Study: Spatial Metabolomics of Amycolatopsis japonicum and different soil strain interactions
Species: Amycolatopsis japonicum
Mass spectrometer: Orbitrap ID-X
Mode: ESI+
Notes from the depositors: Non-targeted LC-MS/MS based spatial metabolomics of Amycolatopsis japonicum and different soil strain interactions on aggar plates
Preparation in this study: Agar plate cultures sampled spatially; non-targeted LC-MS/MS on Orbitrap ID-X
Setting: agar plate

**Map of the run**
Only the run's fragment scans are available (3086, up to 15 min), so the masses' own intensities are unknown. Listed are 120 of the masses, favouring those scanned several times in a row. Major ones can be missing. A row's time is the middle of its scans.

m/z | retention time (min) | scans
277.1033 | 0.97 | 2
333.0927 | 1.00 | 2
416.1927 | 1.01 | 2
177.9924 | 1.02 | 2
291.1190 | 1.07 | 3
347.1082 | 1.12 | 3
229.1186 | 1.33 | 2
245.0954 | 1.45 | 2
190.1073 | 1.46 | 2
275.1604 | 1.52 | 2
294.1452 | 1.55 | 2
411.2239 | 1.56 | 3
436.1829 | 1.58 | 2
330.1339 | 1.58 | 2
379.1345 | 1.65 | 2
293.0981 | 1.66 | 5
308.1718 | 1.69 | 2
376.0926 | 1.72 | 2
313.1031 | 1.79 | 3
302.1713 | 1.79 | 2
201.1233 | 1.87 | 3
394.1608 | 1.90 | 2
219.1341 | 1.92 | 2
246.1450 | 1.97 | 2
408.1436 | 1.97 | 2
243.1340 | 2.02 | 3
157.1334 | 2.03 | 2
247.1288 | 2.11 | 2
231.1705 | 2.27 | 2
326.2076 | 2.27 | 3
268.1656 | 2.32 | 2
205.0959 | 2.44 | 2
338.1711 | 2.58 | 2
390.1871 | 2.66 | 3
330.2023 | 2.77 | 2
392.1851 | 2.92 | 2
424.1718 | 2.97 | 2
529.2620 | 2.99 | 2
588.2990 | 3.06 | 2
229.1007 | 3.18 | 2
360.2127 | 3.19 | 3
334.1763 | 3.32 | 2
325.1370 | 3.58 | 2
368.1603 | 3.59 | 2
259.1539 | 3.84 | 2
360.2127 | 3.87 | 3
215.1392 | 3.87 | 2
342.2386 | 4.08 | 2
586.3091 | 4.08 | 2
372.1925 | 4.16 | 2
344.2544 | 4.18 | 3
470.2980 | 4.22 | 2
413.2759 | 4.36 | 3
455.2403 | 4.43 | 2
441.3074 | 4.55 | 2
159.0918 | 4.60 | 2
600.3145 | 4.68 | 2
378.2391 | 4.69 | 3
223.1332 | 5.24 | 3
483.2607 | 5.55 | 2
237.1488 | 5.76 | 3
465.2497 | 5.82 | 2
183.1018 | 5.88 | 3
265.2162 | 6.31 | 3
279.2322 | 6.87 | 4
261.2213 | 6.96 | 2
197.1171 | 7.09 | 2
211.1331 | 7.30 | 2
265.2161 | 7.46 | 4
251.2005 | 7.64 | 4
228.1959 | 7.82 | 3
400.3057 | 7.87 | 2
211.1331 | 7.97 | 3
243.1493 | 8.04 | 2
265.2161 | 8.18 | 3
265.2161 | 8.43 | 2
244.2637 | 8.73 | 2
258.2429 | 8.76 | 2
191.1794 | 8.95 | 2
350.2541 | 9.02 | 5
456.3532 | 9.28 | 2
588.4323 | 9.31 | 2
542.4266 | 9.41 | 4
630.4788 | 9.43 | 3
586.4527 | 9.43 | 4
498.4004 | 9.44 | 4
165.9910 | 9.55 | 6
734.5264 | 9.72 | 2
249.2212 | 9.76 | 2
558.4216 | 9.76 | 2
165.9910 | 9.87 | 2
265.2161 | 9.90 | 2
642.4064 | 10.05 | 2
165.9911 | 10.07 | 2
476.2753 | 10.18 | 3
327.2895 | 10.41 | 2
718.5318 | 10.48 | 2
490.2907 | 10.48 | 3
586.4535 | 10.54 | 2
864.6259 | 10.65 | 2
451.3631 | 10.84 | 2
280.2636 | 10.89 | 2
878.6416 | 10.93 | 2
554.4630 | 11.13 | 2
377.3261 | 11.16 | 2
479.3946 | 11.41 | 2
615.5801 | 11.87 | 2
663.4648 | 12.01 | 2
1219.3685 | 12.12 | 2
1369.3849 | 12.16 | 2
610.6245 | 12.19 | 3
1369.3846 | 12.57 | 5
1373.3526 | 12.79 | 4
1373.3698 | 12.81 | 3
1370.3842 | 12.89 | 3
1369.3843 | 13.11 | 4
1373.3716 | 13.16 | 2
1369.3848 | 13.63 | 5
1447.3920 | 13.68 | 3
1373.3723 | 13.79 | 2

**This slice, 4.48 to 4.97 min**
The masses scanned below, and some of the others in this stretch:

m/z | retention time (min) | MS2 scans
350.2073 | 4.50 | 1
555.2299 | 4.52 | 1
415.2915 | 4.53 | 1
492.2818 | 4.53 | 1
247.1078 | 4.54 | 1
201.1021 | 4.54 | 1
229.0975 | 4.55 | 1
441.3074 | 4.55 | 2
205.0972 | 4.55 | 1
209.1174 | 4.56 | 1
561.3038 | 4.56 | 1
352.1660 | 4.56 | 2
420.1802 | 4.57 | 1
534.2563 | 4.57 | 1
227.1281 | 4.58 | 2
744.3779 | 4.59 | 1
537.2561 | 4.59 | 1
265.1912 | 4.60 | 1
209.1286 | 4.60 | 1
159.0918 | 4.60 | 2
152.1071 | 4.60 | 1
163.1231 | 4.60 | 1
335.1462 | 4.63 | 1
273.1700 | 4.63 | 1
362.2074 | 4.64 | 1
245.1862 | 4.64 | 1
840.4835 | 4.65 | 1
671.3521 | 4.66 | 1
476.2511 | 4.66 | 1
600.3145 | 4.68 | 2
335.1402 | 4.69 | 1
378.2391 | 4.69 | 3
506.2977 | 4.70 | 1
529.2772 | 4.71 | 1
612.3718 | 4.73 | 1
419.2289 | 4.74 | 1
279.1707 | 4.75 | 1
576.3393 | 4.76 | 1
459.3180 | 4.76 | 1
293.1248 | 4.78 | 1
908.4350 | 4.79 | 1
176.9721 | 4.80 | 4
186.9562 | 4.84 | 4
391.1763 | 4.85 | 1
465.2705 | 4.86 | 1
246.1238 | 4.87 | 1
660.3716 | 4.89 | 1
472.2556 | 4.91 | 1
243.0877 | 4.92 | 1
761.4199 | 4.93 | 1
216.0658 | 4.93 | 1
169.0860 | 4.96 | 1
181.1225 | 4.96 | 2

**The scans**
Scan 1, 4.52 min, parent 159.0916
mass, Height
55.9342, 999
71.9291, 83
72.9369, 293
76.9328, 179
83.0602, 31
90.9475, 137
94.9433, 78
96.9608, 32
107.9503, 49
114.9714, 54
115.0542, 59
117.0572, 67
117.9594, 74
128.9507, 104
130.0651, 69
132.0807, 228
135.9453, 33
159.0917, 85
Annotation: Best ion formula, uncertain: C10H11N2+. A better scan would help confirm this. Some main peaks are unassigned, so the spectrum may be mixed.

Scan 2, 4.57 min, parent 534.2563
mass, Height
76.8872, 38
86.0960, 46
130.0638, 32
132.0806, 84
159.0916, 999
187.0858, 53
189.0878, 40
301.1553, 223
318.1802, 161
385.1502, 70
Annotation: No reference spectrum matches. Candidate ion formulas, none certain: C25H36N5O8+, score 0.14. Fragments with one fitting formula: 159.0916 C10H11N2+, 132.0806 C9H10N+.

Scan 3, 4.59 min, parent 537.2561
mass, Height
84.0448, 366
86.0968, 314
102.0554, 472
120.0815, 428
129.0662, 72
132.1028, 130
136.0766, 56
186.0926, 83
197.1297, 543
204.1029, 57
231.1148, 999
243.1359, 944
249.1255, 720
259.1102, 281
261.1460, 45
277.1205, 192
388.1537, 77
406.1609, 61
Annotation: Ion C25H37N4O9+, likely [M+H]+ of C25H36N4O9; structure open. Confidence 1.00.
Possible structures for C25H36N4O9 [M+H]+ (probability):
- CCC(C)C(NC(=O)C(CCC(=O)O)NC(=O)C(CCC(=O)O)NC(=O)C(N)Cc1ccccc1)C(=O)O (11%)
- CC(C)CC(NC(=O)C(CCC(=O)O)NC(=O)C(Cc1ccccc1)NC(=O)C(N)CCC(=O)O)C(=O)O (in silico) (5%)
- CCC(C)C(NC(=O)C(CCC(=O)O)NC(=O)C(Cc1ccccc1)NC(=O)C(N)CCC(=O)O)C(=O)O (in silico) (3%)
- CC(C)CC(NC(=O)C(CCC(=O)O)NC(=O)C(CCC(=O)O)NC(=O)C(N)Cc1ccccc1)C(=O)O (in silico) (3%)
- other (78%)

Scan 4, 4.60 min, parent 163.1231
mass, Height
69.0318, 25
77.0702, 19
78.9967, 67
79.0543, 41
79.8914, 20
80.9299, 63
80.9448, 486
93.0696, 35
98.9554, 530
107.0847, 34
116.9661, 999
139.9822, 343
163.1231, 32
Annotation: Composition C10H15N2+; not identified further. May be an in-source fragment. Some main peaks are unassigned, so the spectrum may be mixed.

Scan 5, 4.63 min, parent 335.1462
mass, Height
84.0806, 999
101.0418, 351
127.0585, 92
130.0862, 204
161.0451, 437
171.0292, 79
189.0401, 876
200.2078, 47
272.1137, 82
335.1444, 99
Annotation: Likely Lipoyllysine, NC(CCCCNC(=O)CCCCC1CCSS1)C(=O)O (C14H26N2O3S2, [M+H]+). Confidence 0.72.
Possible structures for C14H26N2O3S2 [M+H]+ (probability):
- Lipoyllysine, NC(CCCCNC(=O)CCCCC1CCSS1)C(=O)O (72%)
- 6-amino-2-[5-(dithiolan-3-yl)pentanoylamino]hexanoic acid, NCCCCC(NC(=O)CCCCC1CCSS1)C(=O)O (4%)
- other (24%)

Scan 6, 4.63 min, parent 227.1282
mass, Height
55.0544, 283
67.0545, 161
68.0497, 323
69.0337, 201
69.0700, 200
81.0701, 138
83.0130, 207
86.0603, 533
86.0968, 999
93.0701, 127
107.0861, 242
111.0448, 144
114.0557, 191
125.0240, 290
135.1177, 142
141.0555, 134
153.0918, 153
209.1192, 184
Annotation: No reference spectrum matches. No formula scored well. Precursor loses C6H10O4 to 81.0701. Fragments with one fitting formula: 86.0968 C5H12N+, 83.0130 C4H3O2+, 69.0337 C4H5O+, 68.0497 C4H6N+, 55.0544 C4H7+.

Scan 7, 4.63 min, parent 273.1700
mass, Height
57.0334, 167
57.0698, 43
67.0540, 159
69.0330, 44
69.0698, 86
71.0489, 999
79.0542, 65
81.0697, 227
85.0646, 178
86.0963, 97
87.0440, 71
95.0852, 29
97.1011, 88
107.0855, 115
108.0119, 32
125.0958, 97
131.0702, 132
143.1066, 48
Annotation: Ion C14H25O5+, likely [M+H]+ of C14H24O5; structure open. Confidence 0.83.
Possible structures for C14H24O5 [M+H]+ (probability):
- CC(=O)C=CCCC(C)OC1OC(C)C(O)CC1O (50%)
- CC12CC(O)C(C3OCCCC3O)OC1CCCO2 (4%)
- other (46%)

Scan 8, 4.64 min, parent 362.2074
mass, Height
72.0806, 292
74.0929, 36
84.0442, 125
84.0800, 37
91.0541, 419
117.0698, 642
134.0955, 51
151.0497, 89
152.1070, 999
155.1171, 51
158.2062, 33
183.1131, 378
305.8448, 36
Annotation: Ion C19H28N3O4+, likely [M+H]+ of C19H27N3O4; structure open. Confidence 0.71.

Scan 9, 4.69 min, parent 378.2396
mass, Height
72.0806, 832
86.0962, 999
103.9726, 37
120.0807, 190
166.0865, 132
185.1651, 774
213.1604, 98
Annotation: Ion C20H32N3O4+, likely [M+H]+ of C20H31N3O4; structure open. Confidence 0.99.
Possible structures for C20H31N3O4 [M+H]+ (probability):
- Ile-Val-Phe, CCC(C)C(N)C(=O)NC(C(=O)NC(Cc1ccccc1)C(=O)O)C(C)C (44%)
- Leu-Val-Phe, CC(C)CC(N)C(=O)NC(C(=O)NC(Cc1ccccc1)C(=O)O)C(C)C (4%)
- Val-Ile-Phe, CCC(C)C(NC(=O)C(N)C(C)C)C(=O)NC(Cc1ccccc1)C(=O)O (3%)
- other (49%)

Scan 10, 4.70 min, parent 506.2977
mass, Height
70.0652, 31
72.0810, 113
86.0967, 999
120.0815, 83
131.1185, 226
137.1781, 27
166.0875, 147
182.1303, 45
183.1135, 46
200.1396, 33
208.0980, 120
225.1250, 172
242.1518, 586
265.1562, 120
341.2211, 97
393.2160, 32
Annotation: Ion C25H40N5O6+, likely [M+H]+ of C25H39N5O6; structure open. Confidence 1.00.
Possible structures for C25H39N5O6 [M+H]+ (probability):
- CCC(C)C(N)C(=O)NC(CCC(N)=O)C(=O)NC(C(=O)NC(Cc1ccccc1)C(=O)O)C(C)C (in silico) (16%)
- CC(C)CC(N)C(=O)NC(CCC(N)=O)C(=O)NC(C(=O)NC(Cc1ccccc1)C(=O)O)C(C)C (in silico) (3%)
- other (81%)

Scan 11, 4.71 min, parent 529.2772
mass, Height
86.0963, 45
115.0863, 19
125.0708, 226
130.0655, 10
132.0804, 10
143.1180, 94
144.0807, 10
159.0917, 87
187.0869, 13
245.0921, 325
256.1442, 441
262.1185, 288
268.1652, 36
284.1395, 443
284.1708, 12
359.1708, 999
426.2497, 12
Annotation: Ion C26H37N6O6+, likely [M+H]+ of C26H36N6O6; structure open. Confidence 1.00.
Possible structures for C26H36N6O6 [M+H]+ (probability):
- CCC(C)C(NC(=O)CN)C(=O)N1CCCC1C(=O)NC(Cc1c[nH]c2ccccc12)C(=O)NCC(=O)O (in silico) (7%)
- CC(C)CC(NC(=O)CN)C(=O)N1CCCC1C(=O)NC(Cc1c[nH]c2ccccc12)C(=O)NCC(=O)O (in silico) (7%)
- other (86%)

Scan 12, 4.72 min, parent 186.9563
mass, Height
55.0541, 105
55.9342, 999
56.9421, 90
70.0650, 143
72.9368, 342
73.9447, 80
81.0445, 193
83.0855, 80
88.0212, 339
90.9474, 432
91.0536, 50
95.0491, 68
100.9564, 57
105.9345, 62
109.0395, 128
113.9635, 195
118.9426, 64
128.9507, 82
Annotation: Likely inorganic or metal-containing ion. Confidence 0.80.

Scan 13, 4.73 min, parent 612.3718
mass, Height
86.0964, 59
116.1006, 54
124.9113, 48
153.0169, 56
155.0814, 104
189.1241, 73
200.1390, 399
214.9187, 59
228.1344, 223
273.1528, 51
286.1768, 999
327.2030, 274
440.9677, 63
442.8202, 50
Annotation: Best ion formula, uncertain: C28H50N7O8+. Confidence 0.70.
Possible structures for C28H49N7O8 [M+H]+ (probability):
- CCC(C)C(NC(=O)C(N)CC(N)=O)C(=O)NC(C(=O)NC(C)C(=O)N1CCCC1C(=O)NC(C(=O)O)C(C)C)C(C)C (in silico) (13%)
- other (87%)

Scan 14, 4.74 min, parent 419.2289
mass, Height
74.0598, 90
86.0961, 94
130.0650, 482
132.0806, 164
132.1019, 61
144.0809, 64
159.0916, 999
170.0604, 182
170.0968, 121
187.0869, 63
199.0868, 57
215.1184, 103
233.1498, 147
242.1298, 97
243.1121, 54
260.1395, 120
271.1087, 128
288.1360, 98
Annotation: Tentatively CC(C)CC(NC(=O)C(NC(=O)C(N)Cc1c[nH]c2ccccc12)C(C)O)C(=O)O or a related isomer (C21H30N4O5, [M+H]+). Confidence 0.52.
Possible structures for C21H30N4O5 [M+H]+ (probability):
- CC(C)CC(NC(=O)C(NC(=O)C(N)Cc1c[nH]c2ccccc12)C(C)O)C(=O)O (36%)
- CCC(C)C(NC(=O)C(NC(=O)C(N)Cc1c[nH]c2ccccc12)C(C)O)C(=O)O (7%)
- other (57%)

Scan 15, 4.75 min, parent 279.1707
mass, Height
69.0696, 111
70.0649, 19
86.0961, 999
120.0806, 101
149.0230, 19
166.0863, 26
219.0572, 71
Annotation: Likely H-Leu-Phe-OH, CC(C)CC(N)C(=O)NC(Cc1ccccc1)C(=O)O or a close isomer (C15H22N2O3, [M+H]+). Confidence 0.73.
Possible structures for C15H22N2O3 [M+H]+ (probability):
- H-Leu-Phe-OH, CC(C)CC(N)C(=O)NC(Cc1ccccc1)C(=O)O (26%)
- H-Ile-Phe, CCC(C)C(N)C(=O)NC(Cc1ccccc1)C(=O)O (6%)
- other (68%)

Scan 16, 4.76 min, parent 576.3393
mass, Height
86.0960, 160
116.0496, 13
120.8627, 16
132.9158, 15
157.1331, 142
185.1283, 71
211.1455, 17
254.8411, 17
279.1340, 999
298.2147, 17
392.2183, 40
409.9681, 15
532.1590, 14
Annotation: Ion C29H46N5O7+, likely [M+H]+ of C29H45N5O7; structure open. Confidence 0.99.

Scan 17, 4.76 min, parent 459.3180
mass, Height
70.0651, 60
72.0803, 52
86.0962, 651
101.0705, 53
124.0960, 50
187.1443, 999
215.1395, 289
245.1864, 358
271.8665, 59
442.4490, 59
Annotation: Ion C22H43N4O6+, likely [M+H]+ of C22H42N4O6; structure open. Confidence 0.97.

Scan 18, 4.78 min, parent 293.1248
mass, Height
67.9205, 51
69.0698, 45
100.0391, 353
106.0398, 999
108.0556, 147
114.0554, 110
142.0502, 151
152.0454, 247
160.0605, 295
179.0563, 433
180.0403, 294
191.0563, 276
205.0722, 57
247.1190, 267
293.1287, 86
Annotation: Best ion formula, uncertain: C13H17N4O4+. Confidence 0.51.

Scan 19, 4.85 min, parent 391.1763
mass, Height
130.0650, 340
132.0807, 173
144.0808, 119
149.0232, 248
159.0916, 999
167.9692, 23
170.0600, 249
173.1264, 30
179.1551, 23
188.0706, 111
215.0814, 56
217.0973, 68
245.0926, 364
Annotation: Neutral formula C22H22N4O3 ([M+H]+); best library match H-trp-trp-oh, SMILES NC(Cc1c[nH]c2ccccc12)C(=O)NC(Cc1c[nH]c2ccccc12)C(=O)O.

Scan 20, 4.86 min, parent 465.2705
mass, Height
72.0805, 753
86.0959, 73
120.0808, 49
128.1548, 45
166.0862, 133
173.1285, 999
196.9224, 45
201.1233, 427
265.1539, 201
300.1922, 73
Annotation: Ion C23H37N4O6+, likely [M+H]+ of C23H36N4O6; structure open. Confidence 0.99.
Possible structures for C23H36N4O6 [M+H]+ (probability):
- CCC(C)C(NC(=O)C(N)CO)C(=O)NC(C(=O)NC(Cc1ccccc1)C(=O)O)C(C)C (in silico) (9%)
- CC(C)CC(NC(=O)C(N)CO)C(=O)NC(C(=O)NC(Cc1ccccc1)C(=O)O)C(C)C (in silico) (4%)
- other (87%)

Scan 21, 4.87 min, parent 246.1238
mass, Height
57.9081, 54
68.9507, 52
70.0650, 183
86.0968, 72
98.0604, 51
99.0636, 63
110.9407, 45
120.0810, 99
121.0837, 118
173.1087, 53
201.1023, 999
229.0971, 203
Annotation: Ion C13H16N3O2+, likely [M+H]+ of C13H15N3O2; structure open. Confidence 0.84.

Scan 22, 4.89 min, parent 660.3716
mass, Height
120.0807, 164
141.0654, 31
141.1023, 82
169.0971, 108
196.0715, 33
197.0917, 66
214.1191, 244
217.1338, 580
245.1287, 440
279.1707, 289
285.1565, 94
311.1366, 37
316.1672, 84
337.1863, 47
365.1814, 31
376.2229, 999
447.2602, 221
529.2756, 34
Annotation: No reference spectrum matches. No formula scored well. Fragments with one fitting formula: 169.0971 C8H13N2O2+, 141.1023 C7H13N2O+, 120.0807 C8H10N+.

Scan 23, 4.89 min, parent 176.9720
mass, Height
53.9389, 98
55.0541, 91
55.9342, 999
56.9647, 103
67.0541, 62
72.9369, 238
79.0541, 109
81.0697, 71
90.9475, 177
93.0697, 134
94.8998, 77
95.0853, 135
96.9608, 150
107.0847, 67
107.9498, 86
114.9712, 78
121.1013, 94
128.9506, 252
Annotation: Likely inorganic or metal-containing ion. Confidence 0.80.

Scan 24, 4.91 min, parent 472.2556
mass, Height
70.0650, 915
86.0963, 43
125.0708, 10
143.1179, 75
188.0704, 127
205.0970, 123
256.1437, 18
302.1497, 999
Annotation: Ion C24H34N5O5+, likely [M+H]+ of C24H33N5O5; structure open. Confidence 1.00.
Possible structures for C24H33N5O5 [M+H]+ (probability):
- CCC(C)C(NC(=O)CN)C(=O)N1CCCC1C(=O)NC(Cc1c[nH]c2ccccc12)C(=O)O (in silico) (13%)
- CC(C)CC(NC(=O)CN)C(=O)N1CCCC1C(=O)NC(Cc1c[nH]c2ccccc12)C(=O)O (in silico) (9%)
- other (78%)

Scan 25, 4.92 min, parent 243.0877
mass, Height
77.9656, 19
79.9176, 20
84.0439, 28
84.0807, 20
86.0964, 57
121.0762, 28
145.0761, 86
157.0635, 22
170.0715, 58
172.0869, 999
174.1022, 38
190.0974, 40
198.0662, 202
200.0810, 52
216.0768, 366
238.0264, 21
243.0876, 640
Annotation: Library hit: lumichrome; C12H10N4O2; [M+H]+; Cc1cc2nc3nc(O)nc(O)c3nc2cc1C.

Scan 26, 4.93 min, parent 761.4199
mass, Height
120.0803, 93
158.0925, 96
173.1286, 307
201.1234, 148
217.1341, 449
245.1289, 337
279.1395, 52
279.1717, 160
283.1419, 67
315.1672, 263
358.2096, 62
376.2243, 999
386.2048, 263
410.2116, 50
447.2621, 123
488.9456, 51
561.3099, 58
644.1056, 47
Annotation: Best ion formula, uncertain: C36H57N8O10+. Confidence 0.58.

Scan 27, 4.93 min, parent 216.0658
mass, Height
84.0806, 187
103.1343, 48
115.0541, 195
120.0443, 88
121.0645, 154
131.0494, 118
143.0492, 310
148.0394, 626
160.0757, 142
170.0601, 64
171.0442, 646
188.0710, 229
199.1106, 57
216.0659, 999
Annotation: Ion C12H10NO3+, likely [M+H]+ of C12H9NO3; structure open. Confidence 0.86.

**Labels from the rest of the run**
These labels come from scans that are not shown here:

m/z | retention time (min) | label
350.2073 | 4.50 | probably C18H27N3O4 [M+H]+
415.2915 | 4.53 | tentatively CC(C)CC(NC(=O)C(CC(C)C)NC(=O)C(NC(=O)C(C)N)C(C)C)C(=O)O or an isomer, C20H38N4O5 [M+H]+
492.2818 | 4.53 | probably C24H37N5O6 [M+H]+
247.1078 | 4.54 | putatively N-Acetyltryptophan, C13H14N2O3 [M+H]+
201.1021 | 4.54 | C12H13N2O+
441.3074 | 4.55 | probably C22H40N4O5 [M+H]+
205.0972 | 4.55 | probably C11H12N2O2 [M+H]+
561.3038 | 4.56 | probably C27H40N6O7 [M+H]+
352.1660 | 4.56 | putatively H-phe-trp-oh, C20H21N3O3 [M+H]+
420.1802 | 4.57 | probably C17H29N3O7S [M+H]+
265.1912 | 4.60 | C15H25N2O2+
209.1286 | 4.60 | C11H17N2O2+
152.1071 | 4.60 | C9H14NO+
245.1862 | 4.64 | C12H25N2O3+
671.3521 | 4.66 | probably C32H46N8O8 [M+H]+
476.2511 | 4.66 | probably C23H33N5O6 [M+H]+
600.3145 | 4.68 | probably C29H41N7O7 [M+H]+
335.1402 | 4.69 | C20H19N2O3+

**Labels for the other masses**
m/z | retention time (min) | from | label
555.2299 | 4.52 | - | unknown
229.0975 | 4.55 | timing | probably [M+H-H2O]+ of the molecule that gives 247.1078 (putatively N-Acetyltryptophan)
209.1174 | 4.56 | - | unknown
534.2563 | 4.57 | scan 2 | unknown
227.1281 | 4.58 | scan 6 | unknown
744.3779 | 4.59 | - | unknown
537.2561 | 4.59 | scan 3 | probably C25H36N4O9 [M+H]+
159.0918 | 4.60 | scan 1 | tentatively C10H11N2+ (the spectrum may be mixed)
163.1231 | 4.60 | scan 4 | probably C10H15N2+ (the spectrum may be mixed)
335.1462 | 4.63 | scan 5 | likely Lipoyllysine, C14H26N2O3S2 [M+H]+
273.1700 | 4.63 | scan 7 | probably C14H24O5 [M+H]+
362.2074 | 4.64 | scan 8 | probably C19H27N3O4 [M+H]+
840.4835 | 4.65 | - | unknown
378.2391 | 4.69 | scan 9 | probably C20H31N3O4 [M+H]+
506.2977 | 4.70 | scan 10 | probably C25H39N5O6 [M+H]+
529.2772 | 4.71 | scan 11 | probably C26H36N6O6 [M+H]+
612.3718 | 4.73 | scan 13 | tentatively C28H50N7O8+
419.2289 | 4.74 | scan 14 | tentatively CC(C)CC(NC(=O)C(NC(=O)C(N)Cc1c[nH]c2ccccc12)C(C)O)C(=O)O or an isomer, C21H30N4O5 [M+H]+
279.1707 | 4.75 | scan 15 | likely H-Leu-Phe-OH or an isomer, C15H22N2O3 [M+H]+
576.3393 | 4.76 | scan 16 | probably C29H45N5O7 [M+H]+
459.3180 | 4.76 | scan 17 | probably C22H42N4O6 [M+H]+
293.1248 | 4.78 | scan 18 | tentatively C13H17N4O4+
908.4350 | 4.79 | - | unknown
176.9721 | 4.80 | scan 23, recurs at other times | probably an inorganic or metal-containing ion (perhaps background, or a peak's tail)
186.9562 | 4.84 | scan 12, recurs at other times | probably an inorganic or metal-containing ion (perhaps background, or a peak's tail)
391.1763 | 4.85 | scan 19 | putatively H-trp-trp-oh, C22H22N4O3 [M+H]+
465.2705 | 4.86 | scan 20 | probably C23H36N4O6 [M+H]+
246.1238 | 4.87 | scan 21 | probably C13H15N3O2 [M+H]+
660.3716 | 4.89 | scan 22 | unknown
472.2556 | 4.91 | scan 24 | probably C24H33N5O5 [M+H]+
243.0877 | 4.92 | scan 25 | putatively lumichrome, C12H10N4O2 [M+H]+
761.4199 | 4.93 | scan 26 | tentatively C36H57N8O10+
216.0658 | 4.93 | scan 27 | probably C12H9NO3 [M+H]+
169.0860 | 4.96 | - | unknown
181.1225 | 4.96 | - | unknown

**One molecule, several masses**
- At 4.54 min, 2 masses probably come from one molecule, putatively N-Acetyltryptophan (C13H14N2O3): 247.1078 [M+H]+ and 229.0975 [M+H-H2O]+.